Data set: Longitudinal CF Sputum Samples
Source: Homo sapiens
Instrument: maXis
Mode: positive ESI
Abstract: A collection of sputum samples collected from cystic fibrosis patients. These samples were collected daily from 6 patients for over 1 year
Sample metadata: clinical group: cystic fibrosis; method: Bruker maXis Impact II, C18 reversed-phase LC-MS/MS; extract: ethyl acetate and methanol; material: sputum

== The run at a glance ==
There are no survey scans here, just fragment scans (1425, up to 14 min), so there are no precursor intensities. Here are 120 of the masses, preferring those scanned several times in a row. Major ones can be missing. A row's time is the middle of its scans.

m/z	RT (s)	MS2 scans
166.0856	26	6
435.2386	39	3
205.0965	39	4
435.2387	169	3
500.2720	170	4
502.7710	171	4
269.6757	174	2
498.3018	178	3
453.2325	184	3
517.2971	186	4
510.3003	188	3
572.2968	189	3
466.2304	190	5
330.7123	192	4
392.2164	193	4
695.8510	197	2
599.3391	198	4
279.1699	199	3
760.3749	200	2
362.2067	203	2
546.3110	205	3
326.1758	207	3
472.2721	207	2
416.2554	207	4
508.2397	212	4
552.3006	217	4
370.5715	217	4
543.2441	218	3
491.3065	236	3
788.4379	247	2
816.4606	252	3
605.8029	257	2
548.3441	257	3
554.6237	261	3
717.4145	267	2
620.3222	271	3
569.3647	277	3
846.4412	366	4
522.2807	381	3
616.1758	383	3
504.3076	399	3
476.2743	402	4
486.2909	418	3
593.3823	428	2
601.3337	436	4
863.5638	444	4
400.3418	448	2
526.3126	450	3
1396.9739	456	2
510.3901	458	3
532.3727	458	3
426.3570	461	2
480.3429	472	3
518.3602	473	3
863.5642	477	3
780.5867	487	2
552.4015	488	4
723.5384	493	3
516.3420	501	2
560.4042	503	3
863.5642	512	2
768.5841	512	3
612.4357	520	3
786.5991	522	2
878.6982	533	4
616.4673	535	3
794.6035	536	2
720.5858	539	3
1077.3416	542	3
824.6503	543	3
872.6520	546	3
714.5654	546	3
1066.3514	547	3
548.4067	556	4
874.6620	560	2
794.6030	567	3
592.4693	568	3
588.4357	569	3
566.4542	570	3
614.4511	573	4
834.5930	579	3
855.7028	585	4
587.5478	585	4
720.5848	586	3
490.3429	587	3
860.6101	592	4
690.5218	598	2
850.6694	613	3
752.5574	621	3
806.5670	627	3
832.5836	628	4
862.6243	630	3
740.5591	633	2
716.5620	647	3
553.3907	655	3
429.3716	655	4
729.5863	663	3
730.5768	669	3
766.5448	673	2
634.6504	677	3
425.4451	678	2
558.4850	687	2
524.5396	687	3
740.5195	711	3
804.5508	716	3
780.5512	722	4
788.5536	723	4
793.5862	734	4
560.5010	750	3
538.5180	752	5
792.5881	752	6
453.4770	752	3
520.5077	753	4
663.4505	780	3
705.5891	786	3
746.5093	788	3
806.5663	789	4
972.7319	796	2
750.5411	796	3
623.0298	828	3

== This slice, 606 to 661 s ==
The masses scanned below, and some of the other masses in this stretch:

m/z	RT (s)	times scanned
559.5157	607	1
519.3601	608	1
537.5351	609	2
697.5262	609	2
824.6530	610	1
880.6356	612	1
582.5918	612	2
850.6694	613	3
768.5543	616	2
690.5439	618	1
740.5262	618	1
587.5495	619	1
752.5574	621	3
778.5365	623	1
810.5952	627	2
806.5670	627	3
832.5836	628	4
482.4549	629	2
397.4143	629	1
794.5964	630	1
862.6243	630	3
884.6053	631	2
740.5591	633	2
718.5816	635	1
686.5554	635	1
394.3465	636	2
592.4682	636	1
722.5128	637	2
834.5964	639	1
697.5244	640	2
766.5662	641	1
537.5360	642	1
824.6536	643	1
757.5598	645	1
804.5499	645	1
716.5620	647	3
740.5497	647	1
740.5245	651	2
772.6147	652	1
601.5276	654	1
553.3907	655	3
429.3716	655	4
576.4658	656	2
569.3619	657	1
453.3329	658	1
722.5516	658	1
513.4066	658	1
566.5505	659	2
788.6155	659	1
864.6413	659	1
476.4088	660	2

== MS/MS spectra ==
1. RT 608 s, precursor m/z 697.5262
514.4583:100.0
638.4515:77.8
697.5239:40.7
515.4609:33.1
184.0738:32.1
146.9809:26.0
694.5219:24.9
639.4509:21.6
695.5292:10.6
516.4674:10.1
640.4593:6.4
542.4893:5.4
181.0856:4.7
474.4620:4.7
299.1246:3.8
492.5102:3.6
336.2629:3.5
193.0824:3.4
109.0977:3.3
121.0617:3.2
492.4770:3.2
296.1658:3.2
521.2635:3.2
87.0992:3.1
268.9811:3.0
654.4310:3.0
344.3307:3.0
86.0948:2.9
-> C37H75N2NaO6P+; most likely C37H75N2O6P as [M+Na]+. No structure assigned.
Annotated peaks:
146.9809 C2H5NaO4P+
638.4515 C34H66NNaO6P+ (C3H9N lost)
640.4593 C34H68NNaO6P+ (C3H7N lost)
697.5239 C37H75N2NaO6P+ precursor

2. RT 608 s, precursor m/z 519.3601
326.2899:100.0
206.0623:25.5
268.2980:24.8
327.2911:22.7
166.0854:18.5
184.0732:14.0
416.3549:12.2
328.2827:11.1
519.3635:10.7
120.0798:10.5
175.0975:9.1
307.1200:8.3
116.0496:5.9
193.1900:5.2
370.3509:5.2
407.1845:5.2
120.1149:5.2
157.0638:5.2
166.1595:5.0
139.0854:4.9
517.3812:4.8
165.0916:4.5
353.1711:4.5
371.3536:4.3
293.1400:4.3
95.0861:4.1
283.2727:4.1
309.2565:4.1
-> C30H51N2O3S+; most likely C30H50N2O3S as [M+H]+. No structure assigned. Likely class: Carboxylic acids and derivatives.
Ranked candidates for C30H50N2O3S [M+H]+:
CCCCCCCCC=CCCCCCCCCNC(CS)C(=O)NC(Cc1ccccc1)C(=O)O (in silico): 0.13
CCCCCCCCCCCCCCCCCC1NC(C(=O)NC(Cc2ccccc2)C(=O)O)CS1 (in silico): 0.07
other: 0.80
Annotated peaks:
116.0496 C8H6N+
120.0798 C8H10N+
139.0854 C7H11N2O+
157.0638 C11H9O+
166.0854 C9H12NO2+
206.0623 C11H12NOS+
268.2980 C18H38N+
283.2727 C17H35N2O+
309.2565 C23H33+
328.2827 C19H38NO3+ (C11H13NS lost)
519.3635 C30H51N2O3S+ precursor

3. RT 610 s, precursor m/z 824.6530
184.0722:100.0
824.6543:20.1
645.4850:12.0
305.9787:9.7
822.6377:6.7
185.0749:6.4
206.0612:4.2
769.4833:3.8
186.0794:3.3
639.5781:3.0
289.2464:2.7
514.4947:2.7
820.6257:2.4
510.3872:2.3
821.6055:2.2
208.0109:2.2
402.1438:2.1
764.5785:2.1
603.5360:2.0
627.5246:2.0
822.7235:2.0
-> Level 3: PC O-40:4 | C48H90NO7P | [M+H]+.
Annotated peaks:
645.4850 C36H70O7P+ (C12H21N lost)
824.6543 C48H91NO7P+ precursor

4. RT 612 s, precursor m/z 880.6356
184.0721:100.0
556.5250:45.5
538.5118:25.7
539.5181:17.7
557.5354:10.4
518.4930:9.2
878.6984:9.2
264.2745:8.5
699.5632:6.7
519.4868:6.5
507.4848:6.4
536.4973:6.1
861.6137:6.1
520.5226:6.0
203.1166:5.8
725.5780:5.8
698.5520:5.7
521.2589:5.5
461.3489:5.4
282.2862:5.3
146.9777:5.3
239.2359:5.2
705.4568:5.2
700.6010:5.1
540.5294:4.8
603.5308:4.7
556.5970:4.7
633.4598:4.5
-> Tentatively the lipid PC 42:5;O (C50H90NO9P, [M+H]+). This scan alone may not settle the call.
Annotated peaks:
239.2359 C16H31O+
536.4973 C34H66NO3+
539.5181 C38H67O+
540.5294 C34H70NO3+
556.5250 C34H70NO4+
603.5308 C39H71O4+
633.4598 C38H66O5P+
725.5780 C43H82O6P+ (C7H9NO3 lost)

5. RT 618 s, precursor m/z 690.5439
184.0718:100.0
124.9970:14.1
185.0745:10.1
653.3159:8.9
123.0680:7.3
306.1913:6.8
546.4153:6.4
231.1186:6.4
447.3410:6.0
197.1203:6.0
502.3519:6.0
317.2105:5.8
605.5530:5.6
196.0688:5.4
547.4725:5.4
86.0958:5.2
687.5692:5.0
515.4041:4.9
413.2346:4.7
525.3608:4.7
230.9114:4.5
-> [M+H]+ of PC O-30:1, C38H76NO7P (rule-based lipid annotation).
Annotated peaks:
86.0958 C5H12N+
317.2105 C20H29O3+

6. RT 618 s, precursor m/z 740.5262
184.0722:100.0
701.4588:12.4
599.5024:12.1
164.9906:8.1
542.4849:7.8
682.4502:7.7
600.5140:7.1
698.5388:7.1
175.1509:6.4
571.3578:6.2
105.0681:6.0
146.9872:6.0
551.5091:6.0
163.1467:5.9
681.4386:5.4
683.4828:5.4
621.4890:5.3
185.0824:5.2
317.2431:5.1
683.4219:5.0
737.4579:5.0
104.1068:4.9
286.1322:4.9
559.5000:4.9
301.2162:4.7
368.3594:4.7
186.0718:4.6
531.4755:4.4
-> Neutral losses: C2H8NO4P to 599.5024. Small ions: 163.1467 C12H19+. No confident formula. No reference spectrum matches.

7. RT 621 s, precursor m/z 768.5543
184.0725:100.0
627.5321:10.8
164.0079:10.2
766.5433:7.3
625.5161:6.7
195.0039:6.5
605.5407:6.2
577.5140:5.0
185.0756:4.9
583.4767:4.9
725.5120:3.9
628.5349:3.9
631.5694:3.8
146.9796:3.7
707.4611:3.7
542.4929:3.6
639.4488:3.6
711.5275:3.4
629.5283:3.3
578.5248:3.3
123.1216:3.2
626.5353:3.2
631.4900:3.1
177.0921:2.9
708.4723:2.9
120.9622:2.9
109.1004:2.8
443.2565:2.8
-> The ion is C43H79NO8P+.
Annotated peaks:
195.0039 C5H8O6P+
577.5140 C37H69O4+ (C6H10NO4P lost)
627.5321 C41H71O4+ (C2H8NO4P lost)

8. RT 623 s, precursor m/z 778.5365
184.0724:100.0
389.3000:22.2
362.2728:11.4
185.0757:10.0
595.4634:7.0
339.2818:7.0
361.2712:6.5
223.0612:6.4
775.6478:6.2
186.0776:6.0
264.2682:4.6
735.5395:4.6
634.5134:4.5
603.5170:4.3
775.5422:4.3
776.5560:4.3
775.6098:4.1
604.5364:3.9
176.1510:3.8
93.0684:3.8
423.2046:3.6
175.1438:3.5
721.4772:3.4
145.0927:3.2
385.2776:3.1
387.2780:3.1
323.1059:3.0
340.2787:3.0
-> C44H77NO8P+; most likely C44H76NO8P as [M+H]+. No structure assigned. Likely class: Glycerophospholipids.
Annotated peaks:
264.2682 C18H34N+
361.2712 C23H37O3+
389.3000 C25H41O3+

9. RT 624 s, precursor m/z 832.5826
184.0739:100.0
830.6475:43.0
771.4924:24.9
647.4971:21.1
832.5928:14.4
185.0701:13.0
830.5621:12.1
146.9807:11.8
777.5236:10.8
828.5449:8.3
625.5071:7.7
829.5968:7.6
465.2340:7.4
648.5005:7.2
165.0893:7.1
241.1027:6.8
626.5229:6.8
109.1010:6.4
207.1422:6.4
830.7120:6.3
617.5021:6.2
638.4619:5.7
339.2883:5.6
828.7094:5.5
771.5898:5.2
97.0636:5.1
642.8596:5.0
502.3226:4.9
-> The ion is C46H84NNaO8P+. Likely class: Glycerophospholipids. This ion alone may not settle the call.
Annotated peaks:
97.0636 C6H9O+
109.1010 C8H13+
146.9807 C2H5NaO4P+
165.0893 C10H13O2+
241.1027 C10H18NaO5+
339.2883 C21H39O3+
777.5236 C42H77NNaO8P+•

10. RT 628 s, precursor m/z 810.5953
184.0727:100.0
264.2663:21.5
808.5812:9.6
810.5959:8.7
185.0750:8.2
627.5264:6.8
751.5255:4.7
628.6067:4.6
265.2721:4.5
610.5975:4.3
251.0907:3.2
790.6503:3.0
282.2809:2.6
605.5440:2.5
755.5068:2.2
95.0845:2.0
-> [M+H]+ of PC 38:4, C46H84NO8P.
Annotated peaks:
264.2663 C18H34N+
627.5264 C41H71O4+ (C5H14NO4P lost)
751.5255 C43H76O8P+ (C3H9N lost)
810.5959 C46H85NO8P+ precursor

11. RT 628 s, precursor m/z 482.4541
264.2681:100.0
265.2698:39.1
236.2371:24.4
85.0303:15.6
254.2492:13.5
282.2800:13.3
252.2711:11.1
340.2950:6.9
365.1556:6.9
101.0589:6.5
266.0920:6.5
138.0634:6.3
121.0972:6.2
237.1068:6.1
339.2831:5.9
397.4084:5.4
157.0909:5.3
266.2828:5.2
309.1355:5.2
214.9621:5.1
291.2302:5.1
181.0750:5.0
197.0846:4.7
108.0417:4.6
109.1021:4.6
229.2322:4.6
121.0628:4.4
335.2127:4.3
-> Ion formula probably C30H60NO3+. This scan alone may not settle the call.
Annotated peaks:
101.0589 C5H9O2+
236.2371 C16H30N+
264.2681 C18H34N+
266.2828 C18H36N+

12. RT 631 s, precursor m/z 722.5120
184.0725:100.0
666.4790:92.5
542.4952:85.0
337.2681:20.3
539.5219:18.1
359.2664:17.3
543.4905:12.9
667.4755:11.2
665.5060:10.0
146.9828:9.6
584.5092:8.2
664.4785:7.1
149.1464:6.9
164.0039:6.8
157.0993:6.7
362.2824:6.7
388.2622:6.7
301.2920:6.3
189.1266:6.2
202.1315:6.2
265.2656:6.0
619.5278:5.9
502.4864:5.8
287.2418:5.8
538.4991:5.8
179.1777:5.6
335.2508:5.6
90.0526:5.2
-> Ion formula probably C41H73NO7P+. Likely class: Glycerophospholipids.
Annotated peaks:
146.9828 C4H4O4P+
157.0993 C12H13+
179.1777 C13H23+
189.1266 C13H17O+
359.2664 C20H40O3P+
362.2824 C26H36N+
388.2622 C27H34NO+
543.4905 C40H63+
665.5060 C39H72NO5P+•
666.4790 C38H69NO6P+ (C3H4O lost)

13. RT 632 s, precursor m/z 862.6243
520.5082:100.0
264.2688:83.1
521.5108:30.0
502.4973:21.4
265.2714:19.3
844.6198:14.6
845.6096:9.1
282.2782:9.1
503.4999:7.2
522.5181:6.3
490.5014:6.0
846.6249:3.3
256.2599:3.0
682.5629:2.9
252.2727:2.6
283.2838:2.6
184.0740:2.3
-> C46H87NO13, seen as [M+H]+: Hex2Cer 18:1;O2/16:0. (dihexosylceramide).
Annotated peaks:
282.2782 C18H36NO+
502.4973 C34H64NO+
520.5082 C34H66NO2+
522.5181 C34H68NO2+

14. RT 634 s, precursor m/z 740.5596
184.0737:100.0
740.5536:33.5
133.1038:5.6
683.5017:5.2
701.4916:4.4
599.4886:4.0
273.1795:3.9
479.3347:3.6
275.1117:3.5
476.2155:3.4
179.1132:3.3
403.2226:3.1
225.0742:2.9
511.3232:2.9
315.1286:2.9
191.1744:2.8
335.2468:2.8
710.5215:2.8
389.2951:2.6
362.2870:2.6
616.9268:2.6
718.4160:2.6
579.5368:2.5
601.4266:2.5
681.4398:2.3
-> Level 3: PC O-34:4 | C42H78NO7P | [M+H]+.

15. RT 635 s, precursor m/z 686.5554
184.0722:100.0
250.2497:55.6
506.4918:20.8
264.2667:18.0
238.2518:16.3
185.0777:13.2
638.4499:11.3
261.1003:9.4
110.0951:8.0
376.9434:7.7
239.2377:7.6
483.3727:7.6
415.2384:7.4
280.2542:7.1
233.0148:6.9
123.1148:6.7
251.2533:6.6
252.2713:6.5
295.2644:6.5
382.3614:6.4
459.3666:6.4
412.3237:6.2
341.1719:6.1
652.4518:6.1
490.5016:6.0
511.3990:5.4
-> Neutral losses: C6H12O6 to 506.4918. Small ions: 110.0951 C7H12N+. No confident formula. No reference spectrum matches.

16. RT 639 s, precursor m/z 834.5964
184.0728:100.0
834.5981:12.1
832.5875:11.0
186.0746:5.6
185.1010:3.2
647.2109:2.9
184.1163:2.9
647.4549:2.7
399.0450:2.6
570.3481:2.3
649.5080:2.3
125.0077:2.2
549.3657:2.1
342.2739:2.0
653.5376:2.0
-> Level 3: PC 40:6 | C48H84NO8P | [M+H]+.
Annotated peaks:
186.0746 C8H12NO4+
834.5981 C48H85NO8P+ precursor

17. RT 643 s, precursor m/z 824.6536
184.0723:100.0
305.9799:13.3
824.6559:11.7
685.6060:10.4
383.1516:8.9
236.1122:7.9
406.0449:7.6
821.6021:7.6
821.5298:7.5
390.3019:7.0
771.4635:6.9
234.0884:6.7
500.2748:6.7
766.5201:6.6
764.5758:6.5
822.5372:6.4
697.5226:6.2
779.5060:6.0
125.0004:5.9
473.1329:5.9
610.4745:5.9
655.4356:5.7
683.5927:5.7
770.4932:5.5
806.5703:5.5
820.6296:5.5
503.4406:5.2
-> Lipid: PC O-40:4 (C48H90NO7P, [M+H]+).
Annotated peaks:
500.2748 C25H43NO7P+
503.4406 C33H59O3+
610.4745 C32H69NO7P+
683.5927 C45H79O4+
685.6060 C45H81O4+ (C3H10NO3P lost)
824.6559 C48H91NO7P+ precursor

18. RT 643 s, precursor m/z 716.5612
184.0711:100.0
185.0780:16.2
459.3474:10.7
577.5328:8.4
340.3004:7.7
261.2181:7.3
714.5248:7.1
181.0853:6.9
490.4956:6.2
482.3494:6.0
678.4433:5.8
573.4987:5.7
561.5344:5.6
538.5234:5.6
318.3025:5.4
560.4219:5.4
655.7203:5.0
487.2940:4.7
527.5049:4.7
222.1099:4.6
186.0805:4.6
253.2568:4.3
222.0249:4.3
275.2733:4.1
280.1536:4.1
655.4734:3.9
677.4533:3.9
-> Lipid: PC O-32:2 (C40H78NO7P, [M+H]+).
Annotated peaks:
181.0853 C10H13O3+
222.1099 C12H16NO3+
261.2181 C18H29O+
280.1536 C15H22NO4+
490.4956 C33H64NO+
561.5344 C34H74O3P+ (C6H5NO4 lost)
573.4987 C34H70O4P+ (C6H9NO3 lost)

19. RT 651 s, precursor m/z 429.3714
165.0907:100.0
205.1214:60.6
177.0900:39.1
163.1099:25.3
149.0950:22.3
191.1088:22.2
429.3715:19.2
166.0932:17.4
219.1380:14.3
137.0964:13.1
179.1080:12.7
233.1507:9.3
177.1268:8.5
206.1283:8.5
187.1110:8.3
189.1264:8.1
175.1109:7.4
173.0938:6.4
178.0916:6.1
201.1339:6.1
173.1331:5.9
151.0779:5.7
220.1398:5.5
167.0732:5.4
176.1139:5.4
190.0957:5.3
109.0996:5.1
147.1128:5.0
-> The ion is C29H49O2+. Likely class: Prenol lipids.
Ranked candidates for C29H48O2 [M+H]+:
Cc1c(C)c2c(c(C)c1O)CCC(C)(C=CCC(C)CCCC(C)CCCC(C)C)O2: 0.26
other: 0.74
Annotated peaks:
109.0996 C8H13+
149.0950 C10H13O+
163.1099 C11H15O+
165.0907 C10H13O2+
173.0938 C12H13O+
175.1109 C12H15O+
177.0900 C11H13O2+
177.1268 C12H17O+
187.1110 C13H15O+
189.1264 C13H17O+
205.1214 C13H17O2+
233.1507 C15H21O2+ (C14H28 lost)
429.3715 C29H49O2+ precursor

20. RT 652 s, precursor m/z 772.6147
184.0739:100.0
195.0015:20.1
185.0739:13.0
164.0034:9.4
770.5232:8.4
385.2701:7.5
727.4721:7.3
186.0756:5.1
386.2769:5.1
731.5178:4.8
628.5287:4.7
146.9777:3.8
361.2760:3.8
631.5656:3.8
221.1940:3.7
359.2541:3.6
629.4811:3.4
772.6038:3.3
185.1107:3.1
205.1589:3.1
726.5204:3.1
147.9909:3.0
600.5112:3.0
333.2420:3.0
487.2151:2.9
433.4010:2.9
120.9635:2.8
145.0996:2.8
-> Tentatively the lipid PC O-36:2 (C44H86NO7P, [M+H]+).
Annotated peaks:
386.2769 C21H41NO3P+

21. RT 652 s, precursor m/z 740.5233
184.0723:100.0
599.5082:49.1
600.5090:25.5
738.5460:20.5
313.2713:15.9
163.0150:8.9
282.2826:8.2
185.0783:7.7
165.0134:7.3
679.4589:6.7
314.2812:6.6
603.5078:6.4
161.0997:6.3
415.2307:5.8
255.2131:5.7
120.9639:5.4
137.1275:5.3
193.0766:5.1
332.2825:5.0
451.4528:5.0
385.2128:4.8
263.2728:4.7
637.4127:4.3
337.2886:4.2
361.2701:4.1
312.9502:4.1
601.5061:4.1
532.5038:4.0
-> The ion is C41H75NO8P+.
Annotated peaks:
163.0150 C5H8O4P+
263.2728 C19H35+
313.2713 C19H37O3+
314.2812 C22H36N+
337.2886 C25H37+
361.2701 C23H37O3+
600.5090 C35H71NO4P+ (C6H4O4 lost)
603.5078 C35H72O5P+ (C6H3NO3 lost)

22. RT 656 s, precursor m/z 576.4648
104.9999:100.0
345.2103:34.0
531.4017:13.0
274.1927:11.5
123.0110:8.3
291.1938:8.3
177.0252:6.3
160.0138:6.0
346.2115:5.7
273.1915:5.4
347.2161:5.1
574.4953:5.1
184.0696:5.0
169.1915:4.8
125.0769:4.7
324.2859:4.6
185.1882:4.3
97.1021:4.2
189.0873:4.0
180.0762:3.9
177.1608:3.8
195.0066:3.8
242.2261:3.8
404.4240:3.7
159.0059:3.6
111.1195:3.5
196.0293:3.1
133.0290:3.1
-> C32H66NO5S+; most likely C32H62O5S as [M+NH4]+. No structure assigned.
Annotated peaks:
104.9999 C3H5O2S+
123.0110 C3H7O3S+
185.1882 C12H25O+
291.1938 C18H27O3+
324.2859 C20H38NO2+
531.4017 C30H59O5S+ (C2H7N lost)

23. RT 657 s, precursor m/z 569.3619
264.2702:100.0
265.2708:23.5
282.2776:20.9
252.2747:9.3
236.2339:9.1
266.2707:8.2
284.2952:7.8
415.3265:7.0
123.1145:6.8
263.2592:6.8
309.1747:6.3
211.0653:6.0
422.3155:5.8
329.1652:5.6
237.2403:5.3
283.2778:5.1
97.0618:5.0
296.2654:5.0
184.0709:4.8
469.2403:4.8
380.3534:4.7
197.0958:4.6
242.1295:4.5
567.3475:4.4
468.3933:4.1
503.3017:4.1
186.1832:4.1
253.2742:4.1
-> Ion formula probably C30H58KO5S+. This ion alone may not settle the call. Much of the strong signal is not assigned to this ion.

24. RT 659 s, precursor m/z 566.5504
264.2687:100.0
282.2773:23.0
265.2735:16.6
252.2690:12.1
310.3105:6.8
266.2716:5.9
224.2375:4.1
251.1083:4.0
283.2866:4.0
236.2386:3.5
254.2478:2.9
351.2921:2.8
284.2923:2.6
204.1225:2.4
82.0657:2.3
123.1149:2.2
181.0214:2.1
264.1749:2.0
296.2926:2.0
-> ceramide; Cer 18:1;O2/18:0; C36H71NO3; [M+H]+. Double-bond positions are not determined.
Annotated peaks:
282.2773 C18H36NO+

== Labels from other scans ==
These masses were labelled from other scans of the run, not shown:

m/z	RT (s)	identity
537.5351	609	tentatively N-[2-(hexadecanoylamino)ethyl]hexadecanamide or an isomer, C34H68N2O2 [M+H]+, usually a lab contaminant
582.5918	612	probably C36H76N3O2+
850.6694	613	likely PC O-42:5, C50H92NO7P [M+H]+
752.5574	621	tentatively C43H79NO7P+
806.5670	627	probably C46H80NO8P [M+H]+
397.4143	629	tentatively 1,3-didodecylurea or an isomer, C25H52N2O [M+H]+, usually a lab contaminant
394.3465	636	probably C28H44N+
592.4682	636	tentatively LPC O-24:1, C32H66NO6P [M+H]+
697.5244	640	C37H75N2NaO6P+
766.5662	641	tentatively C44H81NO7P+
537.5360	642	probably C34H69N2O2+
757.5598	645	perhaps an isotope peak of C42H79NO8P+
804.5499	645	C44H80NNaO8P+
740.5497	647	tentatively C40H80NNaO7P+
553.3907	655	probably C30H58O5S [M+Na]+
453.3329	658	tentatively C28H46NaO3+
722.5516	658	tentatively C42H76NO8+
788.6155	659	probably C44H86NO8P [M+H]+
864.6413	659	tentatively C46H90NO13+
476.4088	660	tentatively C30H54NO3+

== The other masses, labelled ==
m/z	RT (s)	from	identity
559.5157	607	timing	probably [M+Na]+ of the molecule that gives 537.5351 (tentatively N-[2-(hexadecanoylamino)ethyl]hexadecanamide or an isomer), usually a lab contaminant
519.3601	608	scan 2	probably C30H50N2O3S [M+H]+
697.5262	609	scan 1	probably C37H75N2O6P [M+Na]+
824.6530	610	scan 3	PC O-40:4, C48H90NO7P [M+H]+
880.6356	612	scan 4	tentatively PC 42:5;O, C50H90NO9P [M+H]+
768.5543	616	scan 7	C43H79NO8P+
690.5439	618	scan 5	PC O-30:1, C38H76NO7P [M+H]+
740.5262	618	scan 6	unknown
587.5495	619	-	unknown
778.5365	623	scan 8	probably C44H76NO8P [M+H]+
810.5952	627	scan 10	PC 38:4, C46H84NO8P [M+H]+
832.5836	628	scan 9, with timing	probably [M+Na]+ of the molecule that gives 810.5952 (PC 38:4)
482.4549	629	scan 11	tentatively C30H60NO3+
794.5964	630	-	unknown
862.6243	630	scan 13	putatively Hex2Cer 18:1;O2/16:0, C46H87NO13 [M+H]+
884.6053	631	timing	probably [M+Na]+ of the molecule that gives 862.6243 (putatively Hex2Cer 18:1;O2/16:0)
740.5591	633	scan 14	PC O-34:4, C42H78NO7P [M+H]+
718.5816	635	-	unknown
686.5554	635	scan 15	unknown
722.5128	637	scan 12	tentatively C41H73NO7P+
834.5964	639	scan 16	PC 40:6, C48H84NO8P [M+H]+
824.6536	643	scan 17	PC O-40:4, C48H90NO7P [M+H]+
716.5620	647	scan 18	PC O-32:2, C40H78NO7P [M+H]+
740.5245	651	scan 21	C41H75NO8P+
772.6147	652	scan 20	tentatively PC O-36:2, C44H86NO7P [M+H]+
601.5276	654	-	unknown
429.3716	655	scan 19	C29H49O2+
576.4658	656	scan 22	probably C32H62O5S [M+NH4]+
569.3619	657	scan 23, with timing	probably [M+K]+ of the molecule that gives 553.3907 (C30H58O5S)
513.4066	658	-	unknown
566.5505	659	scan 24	Cer 18:1;O2/18:0, C36H71NO3 [M+H]+

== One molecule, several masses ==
- At 609 s, 2 masses probably come from one molecule, tentatively N-[2-(hexadecanoylamino)ethyl]hexadecanamide or an isomer (C34H68N2O2), usually a lab contaminant: 537.5351 [M+H]+ and 559.5157 [M+Na]+.
- At 627 s, 2 masses probably come from one molecule, PC 38:4 (C46H84NO8P): 810.5952 [M+H]+ and 832.5836 [M+Na]+.
- At 630 s, 2 masses probably come from one molecule, putatively Hex2Cer 18:1;O2/16:0 (C46H87NO13): 862.6243 [M+H]+ and 884.6053 [M+Na]+.
- At 655 s, 2 masses probably come from one molecule, C30H58O5S: 553.3907 [M+Na]+ and 569.3619 [M+K]+.